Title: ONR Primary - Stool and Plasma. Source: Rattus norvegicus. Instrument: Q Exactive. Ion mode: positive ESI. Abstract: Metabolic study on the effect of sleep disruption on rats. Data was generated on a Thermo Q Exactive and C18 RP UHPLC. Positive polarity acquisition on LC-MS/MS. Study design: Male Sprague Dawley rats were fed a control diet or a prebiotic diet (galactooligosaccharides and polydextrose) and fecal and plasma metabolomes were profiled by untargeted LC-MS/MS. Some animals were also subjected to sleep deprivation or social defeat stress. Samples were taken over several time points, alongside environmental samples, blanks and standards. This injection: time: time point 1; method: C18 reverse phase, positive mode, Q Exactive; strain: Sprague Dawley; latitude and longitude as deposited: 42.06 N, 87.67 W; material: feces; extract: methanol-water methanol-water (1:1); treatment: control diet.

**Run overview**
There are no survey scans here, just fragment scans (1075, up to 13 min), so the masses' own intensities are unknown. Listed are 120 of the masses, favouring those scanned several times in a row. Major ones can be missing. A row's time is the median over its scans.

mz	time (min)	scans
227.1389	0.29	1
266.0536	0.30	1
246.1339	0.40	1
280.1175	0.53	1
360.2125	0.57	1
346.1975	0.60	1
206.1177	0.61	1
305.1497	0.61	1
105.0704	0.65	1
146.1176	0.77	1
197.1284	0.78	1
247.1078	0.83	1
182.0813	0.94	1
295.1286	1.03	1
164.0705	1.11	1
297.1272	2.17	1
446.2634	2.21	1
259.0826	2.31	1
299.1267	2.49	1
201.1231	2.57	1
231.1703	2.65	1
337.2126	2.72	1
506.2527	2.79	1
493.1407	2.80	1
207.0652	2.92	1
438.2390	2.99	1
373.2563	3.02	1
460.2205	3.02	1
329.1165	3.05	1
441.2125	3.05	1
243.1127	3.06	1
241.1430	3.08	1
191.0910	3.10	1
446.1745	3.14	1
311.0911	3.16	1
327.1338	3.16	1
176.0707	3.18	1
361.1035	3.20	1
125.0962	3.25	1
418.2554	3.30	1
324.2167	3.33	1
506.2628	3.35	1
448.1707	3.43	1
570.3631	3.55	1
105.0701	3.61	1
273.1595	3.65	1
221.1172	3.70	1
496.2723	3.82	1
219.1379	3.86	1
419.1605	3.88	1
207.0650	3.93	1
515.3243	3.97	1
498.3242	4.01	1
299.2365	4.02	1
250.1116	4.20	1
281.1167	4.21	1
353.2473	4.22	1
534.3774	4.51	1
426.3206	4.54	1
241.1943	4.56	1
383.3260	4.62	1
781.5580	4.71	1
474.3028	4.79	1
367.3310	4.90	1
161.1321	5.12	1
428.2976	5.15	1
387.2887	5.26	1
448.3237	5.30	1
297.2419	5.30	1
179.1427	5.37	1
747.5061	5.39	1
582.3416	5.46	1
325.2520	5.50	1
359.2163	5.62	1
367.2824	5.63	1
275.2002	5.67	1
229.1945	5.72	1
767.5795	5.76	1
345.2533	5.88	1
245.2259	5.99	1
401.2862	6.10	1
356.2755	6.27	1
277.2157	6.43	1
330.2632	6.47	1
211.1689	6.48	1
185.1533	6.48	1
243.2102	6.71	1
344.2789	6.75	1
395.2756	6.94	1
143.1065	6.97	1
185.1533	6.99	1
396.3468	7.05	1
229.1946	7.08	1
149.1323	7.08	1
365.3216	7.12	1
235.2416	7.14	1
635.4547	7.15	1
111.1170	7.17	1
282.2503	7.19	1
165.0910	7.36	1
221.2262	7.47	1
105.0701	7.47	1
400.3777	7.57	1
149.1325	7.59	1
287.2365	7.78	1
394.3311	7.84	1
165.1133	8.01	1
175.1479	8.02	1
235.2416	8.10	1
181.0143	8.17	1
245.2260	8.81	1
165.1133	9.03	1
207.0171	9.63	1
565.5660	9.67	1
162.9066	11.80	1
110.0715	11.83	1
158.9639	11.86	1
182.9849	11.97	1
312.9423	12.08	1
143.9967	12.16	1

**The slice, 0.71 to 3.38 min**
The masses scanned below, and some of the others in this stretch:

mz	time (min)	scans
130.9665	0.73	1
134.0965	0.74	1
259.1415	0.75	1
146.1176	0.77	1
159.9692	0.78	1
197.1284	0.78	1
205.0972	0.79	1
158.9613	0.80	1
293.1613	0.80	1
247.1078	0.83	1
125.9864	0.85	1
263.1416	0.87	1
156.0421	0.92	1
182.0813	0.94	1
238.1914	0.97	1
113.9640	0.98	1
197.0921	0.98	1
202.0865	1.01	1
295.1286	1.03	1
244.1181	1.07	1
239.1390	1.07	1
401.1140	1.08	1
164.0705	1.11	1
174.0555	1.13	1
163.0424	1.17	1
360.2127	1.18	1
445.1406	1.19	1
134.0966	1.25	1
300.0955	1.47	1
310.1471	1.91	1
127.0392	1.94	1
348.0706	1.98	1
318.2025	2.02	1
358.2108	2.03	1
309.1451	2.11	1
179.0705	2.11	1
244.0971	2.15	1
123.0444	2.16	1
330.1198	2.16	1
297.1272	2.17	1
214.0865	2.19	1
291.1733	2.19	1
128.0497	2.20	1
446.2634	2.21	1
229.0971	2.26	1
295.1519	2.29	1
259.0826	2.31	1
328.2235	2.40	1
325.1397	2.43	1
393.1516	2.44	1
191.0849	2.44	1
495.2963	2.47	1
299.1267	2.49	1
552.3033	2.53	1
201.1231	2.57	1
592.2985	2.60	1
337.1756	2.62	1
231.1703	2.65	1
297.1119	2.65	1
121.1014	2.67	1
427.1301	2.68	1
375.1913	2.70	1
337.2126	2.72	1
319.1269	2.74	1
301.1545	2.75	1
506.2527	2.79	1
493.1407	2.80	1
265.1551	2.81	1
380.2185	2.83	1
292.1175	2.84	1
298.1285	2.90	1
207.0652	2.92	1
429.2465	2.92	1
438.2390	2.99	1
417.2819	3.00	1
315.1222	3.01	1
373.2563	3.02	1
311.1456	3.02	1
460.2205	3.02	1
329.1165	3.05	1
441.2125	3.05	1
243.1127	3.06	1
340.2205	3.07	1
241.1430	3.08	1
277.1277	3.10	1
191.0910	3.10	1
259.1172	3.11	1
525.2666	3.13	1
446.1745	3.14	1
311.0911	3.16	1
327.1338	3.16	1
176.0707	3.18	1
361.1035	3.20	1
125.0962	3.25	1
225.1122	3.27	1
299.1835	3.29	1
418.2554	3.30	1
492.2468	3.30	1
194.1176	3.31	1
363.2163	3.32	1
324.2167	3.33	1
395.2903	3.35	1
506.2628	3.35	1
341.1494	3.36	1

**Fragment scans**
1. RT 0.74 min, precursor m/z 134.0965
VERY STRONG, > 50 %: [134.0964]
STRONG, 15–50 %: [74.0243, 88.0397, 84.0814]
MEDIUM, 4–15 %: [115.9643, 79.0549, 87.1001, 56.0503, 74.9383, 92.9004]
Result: The ion is C9H12N+. May be an in-source fragment.

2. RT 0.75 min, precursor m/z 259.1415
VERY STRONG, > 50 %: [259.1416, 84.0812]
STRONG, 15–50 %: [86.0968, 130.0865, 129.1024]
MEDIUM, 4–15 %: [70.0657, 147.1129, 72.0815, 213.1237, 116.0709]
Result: Likely formula C13H20N2O2 ([M+Na]+, ion C13H20N2NaO2+). This ion alone may not settle the call.
Assigned peaks:
- 70.0657 C4H8N+ (C9H12NNaO2 lost)
- 72.0815 C4H10N+ (C9H10NNaO2 lost)
- 84.0812 C5H10N+ (C8H10NNaO2 lost)
- 86.0968 C5H12N+ (C8H8NNaO2 lost)
- 116.0709 C5H10NO2+ (C8H10NNa lost)
- 129.1024 C6H13N2O+ (C7H7NaO lost)
- 130.0865 C6H12NO2+ (C7H8NNa lost)
- 147.1129 C6H15N2O2+ (C7H5Na lost)
- 259.1416 C13H20N2NaO2+ precursor

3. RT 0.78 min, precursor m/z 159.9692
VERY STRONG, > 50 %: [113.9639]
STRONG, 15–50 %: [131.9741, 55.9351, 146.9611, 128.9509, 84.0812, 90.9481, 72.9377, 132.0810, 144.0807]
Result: Likely inorganic or metal-containing ion.

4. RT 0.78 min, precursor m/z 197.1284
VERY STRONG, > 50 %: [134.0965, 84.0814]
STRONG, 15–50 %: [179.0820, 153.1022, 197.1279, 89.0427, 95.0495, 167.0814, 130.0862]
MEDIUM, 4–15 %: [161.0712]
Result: Tentative composition C10H17N2O2+.
Assigned peaks:
- 84.0814 C5H10N+ (C5H7NO2 lost)
- 95.0495 C6H7O+ (C4H10N2O lost)
- 130.0862 C6H12NO2+ (C4H5N lost)
- 134.0965 C9H12N+ (CH5NO2 lost)
- 153.1022 C8H13N2O+ (C2H4O lost)
- 167.0814 C8H11N2O2+ (C2H6 lost)
- 197.1279 C10H17N2O2+ precursor
Ranked candidates for C10H16N2O2 [M+H]+:
- alpha-Amino-1H-pyrrole-1-hexanoic acid, NC(CCCCn1cccc1)C(=O)O 0.15
- Amyclenomycin, NC1C=CC(CCC(N)C(=O)O)C=C1 0.05
- other 0.80

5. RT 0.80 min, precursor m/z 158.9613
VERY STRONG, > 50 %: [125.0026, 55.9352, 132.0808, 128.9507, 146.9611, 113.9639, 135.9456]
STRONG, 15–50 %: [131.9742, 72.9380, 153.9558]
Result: Likely salt cluster ion.

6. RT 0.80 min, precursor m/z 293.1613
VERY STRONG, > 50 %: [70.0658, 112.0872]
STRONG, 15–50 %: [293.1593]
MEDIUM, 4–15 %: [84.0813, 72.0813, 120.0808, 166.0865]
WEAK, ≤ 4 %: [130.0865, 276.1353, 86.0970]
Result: Tentative composition C14H21N4O3+.
Assigned peaks:
- 70.0658 C4H8N+
- 72.0813 C4H10N+
- 84.0813 C5H10N+
- 112.0872 C5H10N3+ (C9H11NO3 lost)
- 120.0808 C8H10N+ (C6H11N3O3 lost)
- 166.0865 C9H12NO2+ (C5H9N3O lost)
- 293.1593 C14H21N4O3+ precursor

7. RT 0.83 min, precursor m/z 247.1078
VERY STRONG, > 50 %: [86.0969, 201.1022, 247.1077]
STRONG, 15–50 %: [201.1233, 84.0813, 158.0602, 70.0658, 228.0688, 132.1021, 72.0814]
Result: Tentative composition C13H15N2O3+.

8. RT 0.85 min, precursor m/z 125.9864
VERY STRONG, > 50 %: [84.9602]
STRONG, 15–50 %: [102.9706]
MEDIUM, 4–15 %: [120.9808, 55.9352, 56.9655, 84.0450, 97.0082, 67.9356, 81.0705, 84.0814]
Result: Reads as calcium adduct ion (CaC3H4NO2+).

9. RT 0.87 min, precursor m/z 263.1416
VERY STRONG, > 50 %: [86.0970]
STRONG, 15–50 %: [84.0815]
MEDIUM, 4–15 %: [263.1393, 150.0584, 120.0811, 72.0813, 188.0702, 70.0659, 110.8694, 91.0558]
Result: Likely Leu-met, CSCCC(NC(=O)C(N)CC(C)C)C(=O)O or a close isomer (C11H22N2O3S, [M+H]+).
Assigned peaks:
- 70.0659 C4H8N+ (C7H15NO3S lost)
- 72.0813 C4H10N+ (C7H13NO3S lost)
- 84.0815 C5H10N+ (C6H13NO3S lost)
- 86.0970 C5H12N+ (C6H11NO3S lost)
- 120.0811 C8H10N+
- 150.0584 C5H12NO2S+ (C6H11NO lost)
Ranked candidates for C11H22N2O3S [M+H]+:
- Leu-met, CSCCC(NC(=O)C(N)CC(C)C)C(=O)O 0.18
- H-Ile-Met-OH, CCC(C)C(N)C(=O)NC(CCSC)C(=O)O 0.10
- other 0.72

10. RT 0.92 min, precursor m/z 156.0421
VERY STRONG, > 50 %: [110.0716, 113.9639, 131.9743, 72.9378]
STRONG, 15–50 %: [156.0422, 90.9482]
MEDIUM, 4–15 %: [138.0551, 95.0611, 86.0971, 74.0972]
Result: No confident match or formula.

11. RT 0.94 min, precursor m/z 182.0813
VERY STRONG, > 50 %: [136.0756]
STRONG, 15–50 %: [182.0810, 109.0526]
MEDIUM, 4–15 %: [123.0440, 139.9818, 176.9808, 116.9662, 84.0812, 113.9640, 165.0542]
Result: [M+H]+ of C9H11NO3, probably 2-(4-hydroxyanilino)propanoic acid, CC(Nc1ccc(O)cc1)C(=O)O.
Assigned peaks:
- 84.0812 C5H10N+ (C4H2O3 lost)
- 109.0526 C6H7NO+•
- 123.0440 C7H7O2+ (C2H5NO lost)
- 136.0756 C8H10NO+ (CH2O2 lost)
- 165.0542 C9H9O3+ (NH3 lost)
- 182.0810 C9H12NO3+ precursor
Ranked candidates for C9H11NO3 [M+H]+:
- 2-(4-hydroxyanilino)propanoic acid, CC(Nc1ccc(O)cc1)C(=O)O 0.71
- other 0.29

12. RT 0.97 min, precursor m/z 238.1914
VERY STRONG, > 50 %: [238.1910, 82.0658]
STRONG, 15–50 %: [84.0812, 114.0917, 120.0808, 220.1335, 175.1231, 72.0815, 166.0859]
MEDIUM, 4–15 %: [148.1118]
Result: Tentative composition C13H24N3O+.
Assigned peaks:
- 72.0815 C4H10N+ (C9H14N2O lost)
- 82.0658 C5H8N+ (C8H16N2O lost)
- 84.0812 C5H10N+ (C8H14N2O lost)
- 114.0917 C6H12NO+ (C7H12N2 lost)
- 120.0808 C8H10N+ (C5H14N2O lost)
- 148.1118 C10H14N+ (C3H10N2O lost)
- 175.1231 C11H15N2+
- 238.1910 C13H24N3O+ precursor
Ranked candidates for C13H23N3O [M+H]+:
- N-cyclohexyl-N'-(2-(4-morpholinyl)ethyl)carbodiimide, C(=NCCN1CCOCC1)=NC1CCCCC1 0.48
- other 0.52

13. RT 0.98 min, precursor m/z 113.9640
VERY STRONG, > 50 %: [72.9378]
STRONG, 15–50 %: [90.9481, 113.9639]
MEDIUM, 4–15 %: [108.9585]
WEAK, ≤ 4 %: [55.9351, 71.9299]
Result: Reads as iron adduct ion (FeC2H4NO+).

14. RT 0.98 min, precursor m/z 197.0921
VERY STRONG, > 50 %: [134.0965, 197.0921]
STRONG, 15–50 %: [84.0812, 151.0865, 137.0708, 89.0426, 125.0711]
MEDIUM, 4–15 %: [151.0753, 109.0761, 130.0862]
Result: The ion is C9H13N2O3+.

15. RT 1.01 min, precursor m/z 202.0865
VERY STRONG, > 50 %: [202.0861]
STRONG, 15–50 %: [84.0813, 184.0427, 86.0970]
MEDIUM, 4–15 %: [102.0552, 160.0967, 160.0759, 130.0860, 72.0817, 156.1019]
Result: Mass differences fit C2H2O to 160.0759.

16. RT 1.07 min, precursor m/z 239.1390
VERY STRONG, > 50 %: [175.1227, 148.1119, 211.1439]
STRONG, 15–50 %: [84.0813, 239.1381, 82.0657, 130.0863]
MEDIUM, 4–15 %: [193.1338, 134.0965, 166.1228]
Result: Tentative composition C12H19N2O3+. Class: Carboxylic acids and derivatives.
Assigned peaks:
- 82.0657 C5H8N+ (C7H11NO3 lost)
- 84.0813 C5H10N+ (C7H9NO3 lost)
- 130.0863 C6H12NO2+ (C6H7NO lost)
- 134.0965 C9H12N+ (C3H7NO3 lost)
- 148.1119 C10H14N+ (C2H5NO3 lost)
- 166.1228 C10H16NO+ (C2H3NO2 lost)
- 175.1227 C11H15N2+ (CH2O2 + H2O lost)
- 193.1338 C11H17N2O+ (CH2O2 lost)
- 211.1439 C11H19N2O2+ (CO lost)
- 239.1381 C12H19N2O3+ precursor
Ranked candidates for C12H18N2O3 [M+H]+:
- 2-amino-6-(2-formyl-5-methylpyrrol-1-yl)hexanoic acid, Cc1ccc(C=O)n1CCCCC(N)C(=O)O (in silico) 0.19
- other 0.81

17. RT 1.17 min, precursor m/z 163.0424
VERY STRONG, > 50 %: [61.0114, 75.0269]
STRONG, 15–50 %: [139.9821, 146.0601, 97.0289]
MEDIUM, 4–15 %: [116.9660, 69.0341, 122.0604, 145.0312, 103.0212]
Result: Tentatively 5-methylsulfanyl-3-oxopentanoic acid, CSCCC(=O)CC(=O)O (C6H10O3S, [M+H]+).
Assigned peaks:
- 61.0114 C2H5S+ (C4H6O3 lost)
- 69.0341 C4H5O+ (C2H6O2S lost)
- 75.0269 C3H7S+ (C3H4O3 lost)
- 97.0289 C5H5O2+
- 103.0212 C4H7OS+ (C2H4O2 lost)
- 145.0312 C6H9O2S+ (H2O lost)
Ranked candidates for C6H10O3S [M+H]+:
- 5-methylsulfanyl-3-oxopentanoic acid, CSCCC(=O)CC(=O)O 0.53
- other 0.47

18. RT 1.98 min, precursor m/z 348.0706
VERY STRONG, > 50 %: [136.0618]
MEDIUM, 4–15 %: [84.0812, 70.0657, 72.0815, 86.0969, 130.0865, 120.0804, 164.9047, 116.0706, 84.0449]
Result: [M+H]+ of C10H14N5O7P, probably adenosine 5'-monophosphate, Nc1ncnc2c1ncn2C1OC(COP(=O)(O)O)C(O)C1O. Class: Purine nucleotides.
Assigned peaks:
- 70.0657 C4H8N+
- 72.0815 C4H10N+
- 84.0449 C4H6NO+
- 84.0812 C5H10N+
- 86.0969 C5H12N+
- 116.0706 C5H10NO2+
- 120.0804 C8H10N+
- 130.0865 C6H12NO2+
- 136.0618 C5H6N5+ protonated adenine
Ranked candidates for C10H14N5O7P [M+H]+:
- adenosine 5'-monophosphate, Nc1ncnc2c1ncn2C1OC(COP(=O)(O)O)C(O)C1O 0.75
- 2'-Adenylic acid, Nc1ncnc2c1ncn2C1OC(CO)C(O)C1OP(=O)(O)O 0.03
- other 0.22

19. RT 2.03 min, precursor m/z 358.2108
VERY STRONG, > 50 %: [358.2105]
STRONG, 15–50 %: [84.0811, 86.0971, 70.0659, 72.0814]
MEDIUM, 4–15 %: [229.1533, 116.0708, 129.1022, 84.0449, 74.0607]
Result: By mass alone: 129.1022 C6H13N2O+, 116.0708 C5H10NO2+, 86.0971 C5H12N+, 84.0811 C5H10N+, 84.0449 C4H6NO+, 74.0607 C3H8NO+, 72.0814 C4H10N+.

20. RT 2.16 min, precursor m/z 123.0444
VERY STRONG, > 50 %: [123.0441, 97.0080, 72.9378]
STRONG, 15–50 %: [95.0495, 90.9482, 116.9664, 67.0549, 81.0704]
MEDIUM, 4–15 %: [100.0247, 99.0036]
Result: Likely formula C7H6O2 ([M+H]+, ion C7H7O2+).

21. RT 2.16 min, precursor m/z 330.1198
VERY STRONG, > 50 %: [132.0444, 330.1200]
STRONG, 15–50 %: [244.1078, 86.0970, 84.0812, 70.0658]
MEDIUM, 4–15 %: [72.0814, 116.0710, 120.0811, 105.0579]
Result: By mass alone: 120.0811 C8H10N+, 116.0710 C5H10NO2+, 86.0970 C5H12N+, 84.0812 C5H10N+, 72.0814 C4H10N+, 70.0658 C4H8N+.

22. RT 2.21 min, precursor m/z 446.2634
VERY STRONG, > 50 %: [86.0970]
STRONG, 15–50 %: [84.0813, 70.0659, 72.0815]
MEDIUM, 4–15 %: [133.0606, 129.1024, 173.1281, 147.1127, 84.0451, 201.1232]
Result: By mass alone: 147.1127 C6H15N2O2+, 129.1024 C6H13N2O+, 86.0970 C5H12N+, 84.0813 C5H10N+, 84.0451 C4H6NO+, 72.0815 C4H10N+.

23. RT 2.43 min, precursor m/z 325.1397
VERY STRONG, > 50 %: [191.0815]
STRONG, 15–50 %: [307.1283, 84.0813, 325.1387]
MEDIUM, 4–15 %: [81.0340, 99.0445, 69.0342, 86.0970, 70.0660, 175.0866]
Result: [M+H]+ of C15H20N2O6, probably Quinoxalinedione + 2Methyl +, Cc1cc2[nH]c(=O)c(=O)n(CC(O)C(O)C(O)CO)c2cc1C. Class: Diazanaphthalenes.
Assigned peaks:
- 69.0342 C4H5O+
- 70.0660 C4H8N+
- 81.0340 C5H5O+
- 84.0813 C5H10N+
- 86.0970 C5H12N+
- 99.0445 C5H7O2+
- 175.0866 C10H11N2O+ (C5H10O5 lost)
- 191.0815 C10H11N2O2+ (piece *n1c(=O)c(=O)[nH]c2cc(C)c(C)cc21)
- 307.1283 C15H19N2O5+ (H2O lost)
- 325.1387 C15H21N2O6+ precursor
Ranked candidates for C15H20N2O6 [M+H]+:
- Quinoxalinedione + 2Methyl +, Cc1cc2[nH]c(=O)c(=O)n(CC(O)C(O)C(O)CO)c2cc1C 0.74
- other 0.26

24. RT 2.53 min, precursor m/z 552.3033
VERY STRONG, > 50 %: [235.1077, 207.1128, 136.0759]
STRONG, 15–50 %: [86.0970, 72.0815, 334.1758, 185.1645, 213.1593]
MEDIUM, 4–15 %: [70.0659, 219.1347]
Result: By mass alone: 136.0759 C8H10NO+, 86.0970 C5H12N+, 72.0815 C4H10N+.

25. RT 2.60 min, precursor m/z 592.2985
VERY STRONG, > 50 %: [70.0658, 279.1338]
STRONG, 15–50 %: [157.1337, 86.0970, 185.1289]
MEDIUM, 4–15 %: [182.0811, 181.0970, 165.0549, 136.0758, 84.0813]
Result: By mass alone: 157.1337 C8H17N2O+, 136.0758 C8H10NO+, 86.0970 C5H12N+, 84.0813 C5H10N+, 70.0658 C4H8N+.

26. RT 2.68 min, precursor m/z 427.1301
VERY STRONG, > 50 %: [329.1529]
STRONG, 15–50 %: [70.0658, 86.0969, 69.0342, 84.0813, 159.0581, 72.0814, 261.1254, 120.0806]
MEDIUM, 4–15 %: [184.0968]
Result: Tentatively CC=CC(=O)SCCNC(=O)CCNC(=O)C(O)C(C)(C)COP(=O)(O)O or a related isomer (C15H27N2O8PS, [M+H]+).
Assigned peaks:
- 69.0342 C4H5O+
- 70.0658 C4H8N+
- 72.0814 C4H10N+
- 84.0813 C5H10N+
- 86.0969 C5H12N+
- 120.0806 C8H10N+
- 184.0968 C9H14NO3+
- 261.1254 C12H22O4P+ (C3H6N2O4S lost)
- 329.1529 C15H25N2O4S+ (H3PO4 lost)
Ranked candidates for C15H27N2O8PS [M+H]+:
- CC=CC(=O)SCCNC(=O)CCNC(=O)C(O)C(C)(C)COP(=O)(O)O 0.36
- C=C(C)C(=O)SCCNC(=O)CCNC(=O)C(O)C(C)(C)COP(=O)(O)O (in silico) 0.04
- CC(C)(COP(=O)(O)O)C(O)C(=O)NCCC(=O)NCCSC(=O)C1CC1 (in silico) 0.03
- other 0.57

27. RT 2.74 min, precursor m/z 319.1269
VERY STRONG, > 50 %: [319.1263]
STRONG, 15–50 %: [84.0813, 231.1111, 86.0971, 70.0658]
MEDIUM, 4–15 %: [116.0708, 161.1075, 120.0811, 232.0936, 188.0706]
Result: Tentative composition C14H20N2NaO5+.
Assigned peaks:
- 70.0658 C4H8N+
- 84.0813 C5H10N+
- 86.0971 C5H12N+
- 116.0708 C5H10NO2+
- 120.0811 C8H10N+ (C6H10NNaO5 lost)
- 161.1075 C10H13N2+ (C4H7NaO5 lost)
- 188.0706 C11H10NO2+
- 231.1111 C11H16N2NaO2+ (C3H4O3 lost)
- 319.1263 C14H20N2NaO5+ precursor

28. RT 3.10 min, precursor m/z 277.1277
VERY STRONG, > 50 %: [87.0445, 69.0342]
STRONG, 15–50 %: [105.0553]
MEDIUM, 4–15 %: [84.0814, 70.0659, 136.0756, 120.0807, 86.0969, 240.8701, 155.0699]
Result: By mass alone: 136.0756 C8H10NO+, 120.0807 C8H10N+, 105.0553 C4H9O3+, 87.0445 C4H7O2+, 86.0969 C5H12N+, 84.0814 C5H10N+, 70.0659 C4H8N+, 69.0342 C4H5O+.

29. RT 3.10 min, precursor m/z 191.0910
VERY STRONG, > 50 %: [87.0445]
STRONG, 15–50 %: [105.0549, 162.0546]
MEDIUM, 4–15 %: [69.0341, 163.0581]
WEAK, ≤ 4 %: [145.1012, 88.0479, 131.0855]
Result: Tentative composition C8H15O5+. This spectrum alone may not be enough to confirm it.
Assigned peaks:
- 69.0341 C4H5O+ (C4H10O4 lost)
- 87.0445 C4H7O2+ (C4H8O3 lost)
- 105.0549 C4H9O3+ (C4H6O2 lost)
Ranked candidates for C8H14O5 [M+H]+:
- CC(O)CC(=O)OC(C)CC(=O)O 0.19
- other 0.81

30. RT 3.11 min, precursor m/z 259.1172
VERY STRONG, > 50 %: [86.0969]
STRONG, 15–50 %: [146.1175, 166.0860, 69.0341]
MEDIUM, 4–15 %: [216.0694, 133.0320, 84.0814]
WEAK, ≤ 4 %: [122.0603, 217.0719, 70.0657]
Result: By mass alone: 86.0969 C5H12N+, 69.0341 C4H5O+.

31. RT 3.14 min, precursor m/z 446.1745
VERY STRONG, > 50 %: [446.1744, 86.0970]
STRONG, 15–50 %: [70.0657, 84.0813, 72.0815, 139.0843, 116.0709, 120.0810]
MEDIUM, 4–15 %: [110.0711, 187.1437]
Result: By mass alone: 120.0810 C8H10N+, 116.0709 C5H10NO2+, 110.0711 C5H8N3+, 86.0970 C5H12N+, 84.0813 C5H10N+, 72.0815 C4H10N+, 70.0657 C4H8N+.

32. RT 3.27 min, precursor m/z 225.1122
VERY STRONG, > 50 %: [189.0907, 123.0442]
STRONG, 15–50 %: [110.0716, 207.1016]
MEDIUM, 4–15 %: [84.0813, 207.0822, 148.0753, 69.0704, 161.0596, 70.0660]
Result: Mass differences fit H2O to 207.1016, 2 H2O to 189.0907. By mass alone: 123.0442 C7H7O2+, 110.0716 C5H8N3+, 84.0813 C5H10N+, 69.0704 C5H9+.

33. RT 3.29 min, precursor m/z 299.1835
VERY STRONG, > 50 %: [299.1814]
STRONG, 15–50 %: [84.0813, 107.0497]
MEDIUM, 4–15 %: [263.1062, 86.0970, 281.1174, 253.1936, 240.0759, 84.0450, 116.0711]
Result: By mass alone: 86.0970 C5H12N+, 84.0813 C5H10N+, 84.0450 C4H6NO+.

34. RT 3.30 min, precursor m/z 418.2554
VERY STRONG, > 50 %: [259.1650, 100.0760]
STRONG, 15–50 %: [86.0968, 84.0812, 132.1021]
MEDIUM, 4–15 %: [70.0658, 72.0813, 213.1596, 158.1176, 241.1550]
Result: Tentative composition C22H37NNaO5+. This ion alone may not settle the call.
Assigned peaks:
- 70.0658 C4H8N+
- 72.0813 C4H10N+
- 84.0812 C5H10N+
- 86.0968 C5H12N+
- 100.0760 C5H10NO+
- 132.1021 C6H14NO2+
- 158.1176 C8H16NO2+

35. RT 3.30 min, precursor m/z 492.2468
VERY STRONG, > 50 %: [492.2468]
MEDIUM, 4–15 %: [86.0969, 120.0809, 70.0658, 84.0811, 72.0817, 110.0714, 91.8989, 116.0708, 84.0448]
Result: By mass alone: 120.0809 C8H10N+, 116.0708 C5H10NO2+, 110.0714 C5H8N3+, 86.0969 C5H12N+, 84.0811 C5H10N+, 84.0448 C4H6NO+, 70.0658 C4H8N+.

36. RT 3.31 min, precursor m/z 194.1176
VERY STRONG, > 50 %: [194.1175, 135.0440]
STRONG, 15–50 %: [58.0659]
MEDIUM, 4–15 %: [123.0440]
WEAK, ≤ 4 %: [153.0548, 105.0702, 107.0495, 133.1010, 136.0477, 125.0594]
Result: Tentatively (4-carboxyphenyl)methyl-trimethylazanium, C[N+](C)(C)Cc1ccc(C(=O)O)cc1 (C11H16NO2, [M]+).
Assigned peaks:
- 58.0659 C3H8N+ (C8H8O2 lost)
- 105.0702 C8H9+ (C3H7NO2 lost)
- 107.0495 C7H7O+ (C4H9NO lost)
- 123.0440 C7H7O2+ (C4H9N lost)
- 125.0594 C7H9O2+ (C4H7N lost)
- 133.1010 C10H13+ (CH3NO2 lost)
- 135.0440 C8H7O2+ (C3H9N lost)
- 194.1175 C11H16NO2+ precursor
Ranked candidates for C11H16NO2 [M]+:
- (4-carboxyphenyl)methyl-trimethylazanium, C[N+](C)(C)Cc1ccc(C(=O)O)cc1 0.55
- (3-carboxyphenyl)methyl-trimethylazanium, C[N+](C)(C)Cc1cccc(C(=O)O)c1 0.06
- other 0.39

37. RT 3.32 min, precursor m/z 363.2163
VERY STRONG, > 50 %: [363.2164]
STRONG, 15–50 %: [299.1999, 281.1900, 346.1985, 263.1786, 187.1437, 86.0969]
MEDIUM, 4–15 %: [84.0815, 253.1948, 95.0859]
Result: By mass alone: 95.0859 C7H11+, 86.0969 C5H12N+, 84.0815 C5H10N+.

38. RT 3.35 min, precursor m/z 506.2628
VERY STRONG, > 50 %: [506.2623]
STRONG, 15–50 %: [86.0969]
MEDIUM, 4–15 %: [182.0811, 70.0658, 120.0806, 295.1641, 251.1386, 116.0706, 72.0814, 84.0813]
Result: Likely formula C27H37N3O5 ([M+Na]+, ion C27H37N3NaO5+). This ion alone may not settle the call.
Assigned peaks:
- 70.0658 C4H8N+
- 72.0814 C4H10N+
- 84.0813 C5H10N+
- 86.0969 C5H12N+
- 116.0706 C5H10NO2+
- 120.0806 C8H10N+
- 182.0811 C9H12NO3+
- 251.1386 C13H19N2O3+
- 295.1641 C13H24N2NaO4+
- 506.2623 C27H37N3NaO5+ precursor

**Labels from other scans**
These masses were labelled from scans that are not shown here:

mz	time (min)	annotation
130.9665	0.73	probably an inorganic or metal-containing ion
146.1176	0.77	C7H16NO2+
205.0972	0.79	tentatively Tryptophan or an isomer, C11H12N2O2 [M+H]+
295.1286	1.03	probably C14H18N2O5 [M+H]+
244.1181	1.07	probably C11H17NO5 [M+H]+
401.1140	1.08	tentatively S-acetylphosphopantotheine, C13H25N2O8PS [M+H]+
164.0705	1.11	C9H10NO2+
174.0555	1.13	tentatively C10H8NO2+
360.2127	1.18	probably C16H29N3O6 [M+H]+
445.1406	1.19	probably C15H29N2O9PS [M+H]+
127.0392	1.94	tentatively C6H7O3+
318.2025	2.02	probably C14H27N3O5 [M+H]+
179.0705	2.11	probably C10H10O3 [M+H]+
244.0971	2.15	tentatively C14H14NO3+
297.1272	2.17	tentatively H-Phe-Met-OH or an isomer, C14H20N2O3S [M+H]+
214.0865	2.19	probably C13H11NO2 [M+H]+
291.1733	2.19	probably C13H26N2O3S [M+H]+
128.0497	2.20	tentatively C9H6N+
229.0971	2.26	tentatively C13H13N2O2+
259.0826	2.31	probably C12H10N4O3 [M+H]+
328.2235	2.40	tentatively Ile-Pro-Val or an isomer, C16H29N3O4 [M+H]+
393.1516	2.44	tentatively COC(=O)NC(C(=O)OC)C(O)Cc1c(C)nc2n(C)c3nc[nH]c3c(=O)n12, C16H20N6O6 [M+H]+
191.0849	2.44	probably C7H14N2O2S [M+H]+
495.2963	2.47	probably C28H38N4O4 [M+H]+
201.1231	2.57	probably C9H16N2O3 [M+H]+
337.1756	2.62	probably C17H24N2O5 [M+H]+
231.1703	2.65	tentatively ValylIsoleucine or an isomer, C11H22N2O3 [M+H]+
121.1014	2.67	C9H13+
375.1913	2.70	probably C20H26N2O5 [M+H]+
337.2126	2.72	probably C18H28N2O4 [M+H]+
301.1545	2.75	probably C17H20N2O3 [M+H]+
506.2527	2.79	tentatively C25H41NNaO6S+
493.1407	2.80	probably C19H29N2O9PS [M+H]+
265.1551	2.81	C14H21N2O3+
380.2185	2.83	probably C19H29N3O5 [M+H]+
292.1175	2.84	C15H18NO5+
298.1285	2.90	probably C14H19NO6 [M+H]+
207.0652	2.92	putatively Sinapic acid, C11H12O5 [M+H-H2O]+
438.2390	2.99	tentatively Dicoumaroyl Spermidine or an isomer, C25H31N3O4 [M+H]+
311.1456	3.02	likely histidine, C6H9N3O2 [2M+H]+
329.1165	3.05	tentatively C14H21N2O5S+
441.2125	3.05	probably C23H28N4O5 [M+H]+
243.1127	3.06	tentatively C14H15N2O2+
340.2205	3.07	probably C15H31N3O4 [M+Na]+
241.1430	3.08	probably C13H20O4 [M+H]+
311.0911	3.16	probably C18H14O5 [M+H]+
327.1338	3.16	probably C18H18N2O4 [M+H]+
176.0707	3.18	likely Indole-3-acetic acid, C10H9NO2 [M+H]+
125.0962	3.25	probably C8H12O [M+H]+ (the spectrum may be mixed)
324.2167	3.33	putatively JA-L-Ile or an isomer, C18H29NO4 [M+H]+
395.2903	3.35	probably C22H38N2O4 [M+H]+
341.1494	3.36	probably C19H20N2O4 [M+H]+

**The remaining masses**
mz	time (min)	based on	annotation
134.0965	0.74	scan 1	probably C9H12N+
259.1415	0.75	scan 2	probably C13H20N2O2 [M+Na]+
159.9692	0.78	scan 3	probably an inorganic or metal-containing ion
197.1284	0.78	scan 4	tentatively C10H17N2O2+
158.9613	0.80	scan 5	probably a salt cluster ion
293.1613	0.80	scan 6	tentatively C14H21N4O3+
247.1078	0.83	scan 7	tentatively C13H15N2O3+
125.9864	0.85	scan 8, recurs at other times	probably a calcium adduct ion (perhaps background, or a peak's tail)
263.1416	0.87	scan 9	likely Leu-met or an isomer, C11H22N2O3S [M+H]+
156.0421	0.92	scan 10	unknown
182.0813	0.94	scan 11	likely 2-(4-hydroxyanilino)propanoic acid, C9H11NO3 [M+H]+
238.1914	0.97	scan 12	tentatively C13H24N3O+
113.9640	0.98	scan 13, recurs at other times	probably an iron adduct ion (perhaps background, or a peak's tail)
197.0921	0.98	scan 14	probably C9H13N2O3+
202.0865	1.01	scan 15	unknown
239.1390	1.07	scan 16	tentatively C12H19N2O3+
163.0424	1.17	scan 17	tentatively 5-methylsulfanyl-3-oxopentanoic acid, C6H10O3S [M+H]+
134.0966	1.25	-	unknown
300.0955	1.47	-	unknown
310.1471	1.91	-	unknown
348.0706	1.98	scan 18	likely adenosine 5'-monophosphate, C10H14N5O7P [M+H]+
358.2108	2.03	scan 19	unknown
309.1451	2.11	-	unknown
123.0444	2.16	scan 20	probably C7H6O2 [M+H]+
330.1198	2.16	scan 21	unknown
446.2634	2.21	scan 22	unknown
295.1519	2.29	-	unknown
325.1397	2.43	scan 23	likely Quinoxalinedione + 2Methyl +, C15H20N2O6 [M+H]+
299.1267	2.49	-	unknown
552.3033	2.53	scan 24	unknown
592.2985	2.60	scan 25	unknown
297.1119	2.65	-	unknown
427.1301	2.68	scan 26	tentatively CC=CC(=O)SCCNC(=O)CCNC(=O)C(O)C(C)(C)COP(=O)(O)O or an isomer, C15H27N2O8PS [M+H]+
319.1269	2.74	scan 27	tentatively C14H20N2NaO5+
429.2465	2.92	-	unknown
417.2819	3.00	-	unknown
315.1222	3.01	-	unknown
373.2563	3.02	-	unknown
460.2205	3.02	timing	probably [M+Na]+ of the molecule that gives 438.2390 (tentatively Dicoumaroyl Spermidine or an isomer)
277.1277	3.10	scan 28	unknown
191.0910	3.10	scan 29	tentatively C8H15O5+
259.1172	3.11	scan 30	unknown
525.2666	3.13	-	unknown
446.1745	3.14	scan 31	unknown
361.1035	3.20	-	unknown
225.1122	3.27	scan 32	unknown
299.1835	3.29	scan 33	unknown
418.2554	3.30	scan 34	tentatively C22H37NNaO5+
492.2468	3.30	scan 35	unknown
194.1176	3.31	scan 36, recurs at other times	tentatively (4-carboxyphenyl)methyl-trimethylazanium, C11H16NO2 [M]+, usually a lab contaminant (perhaps background, or a peak's tail)
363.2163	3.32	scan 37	unknown
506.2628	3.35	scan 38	probably C27H37N3O5 [M+Na]+

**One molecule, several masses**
- At 2.99 min, 2 masses probably come from one molecule, tentatively Dicoumaroyl Spermidine or an isomer (C25H31N3O4): 438.2390 [M+H]+ and 460.2205 [M+Na]+.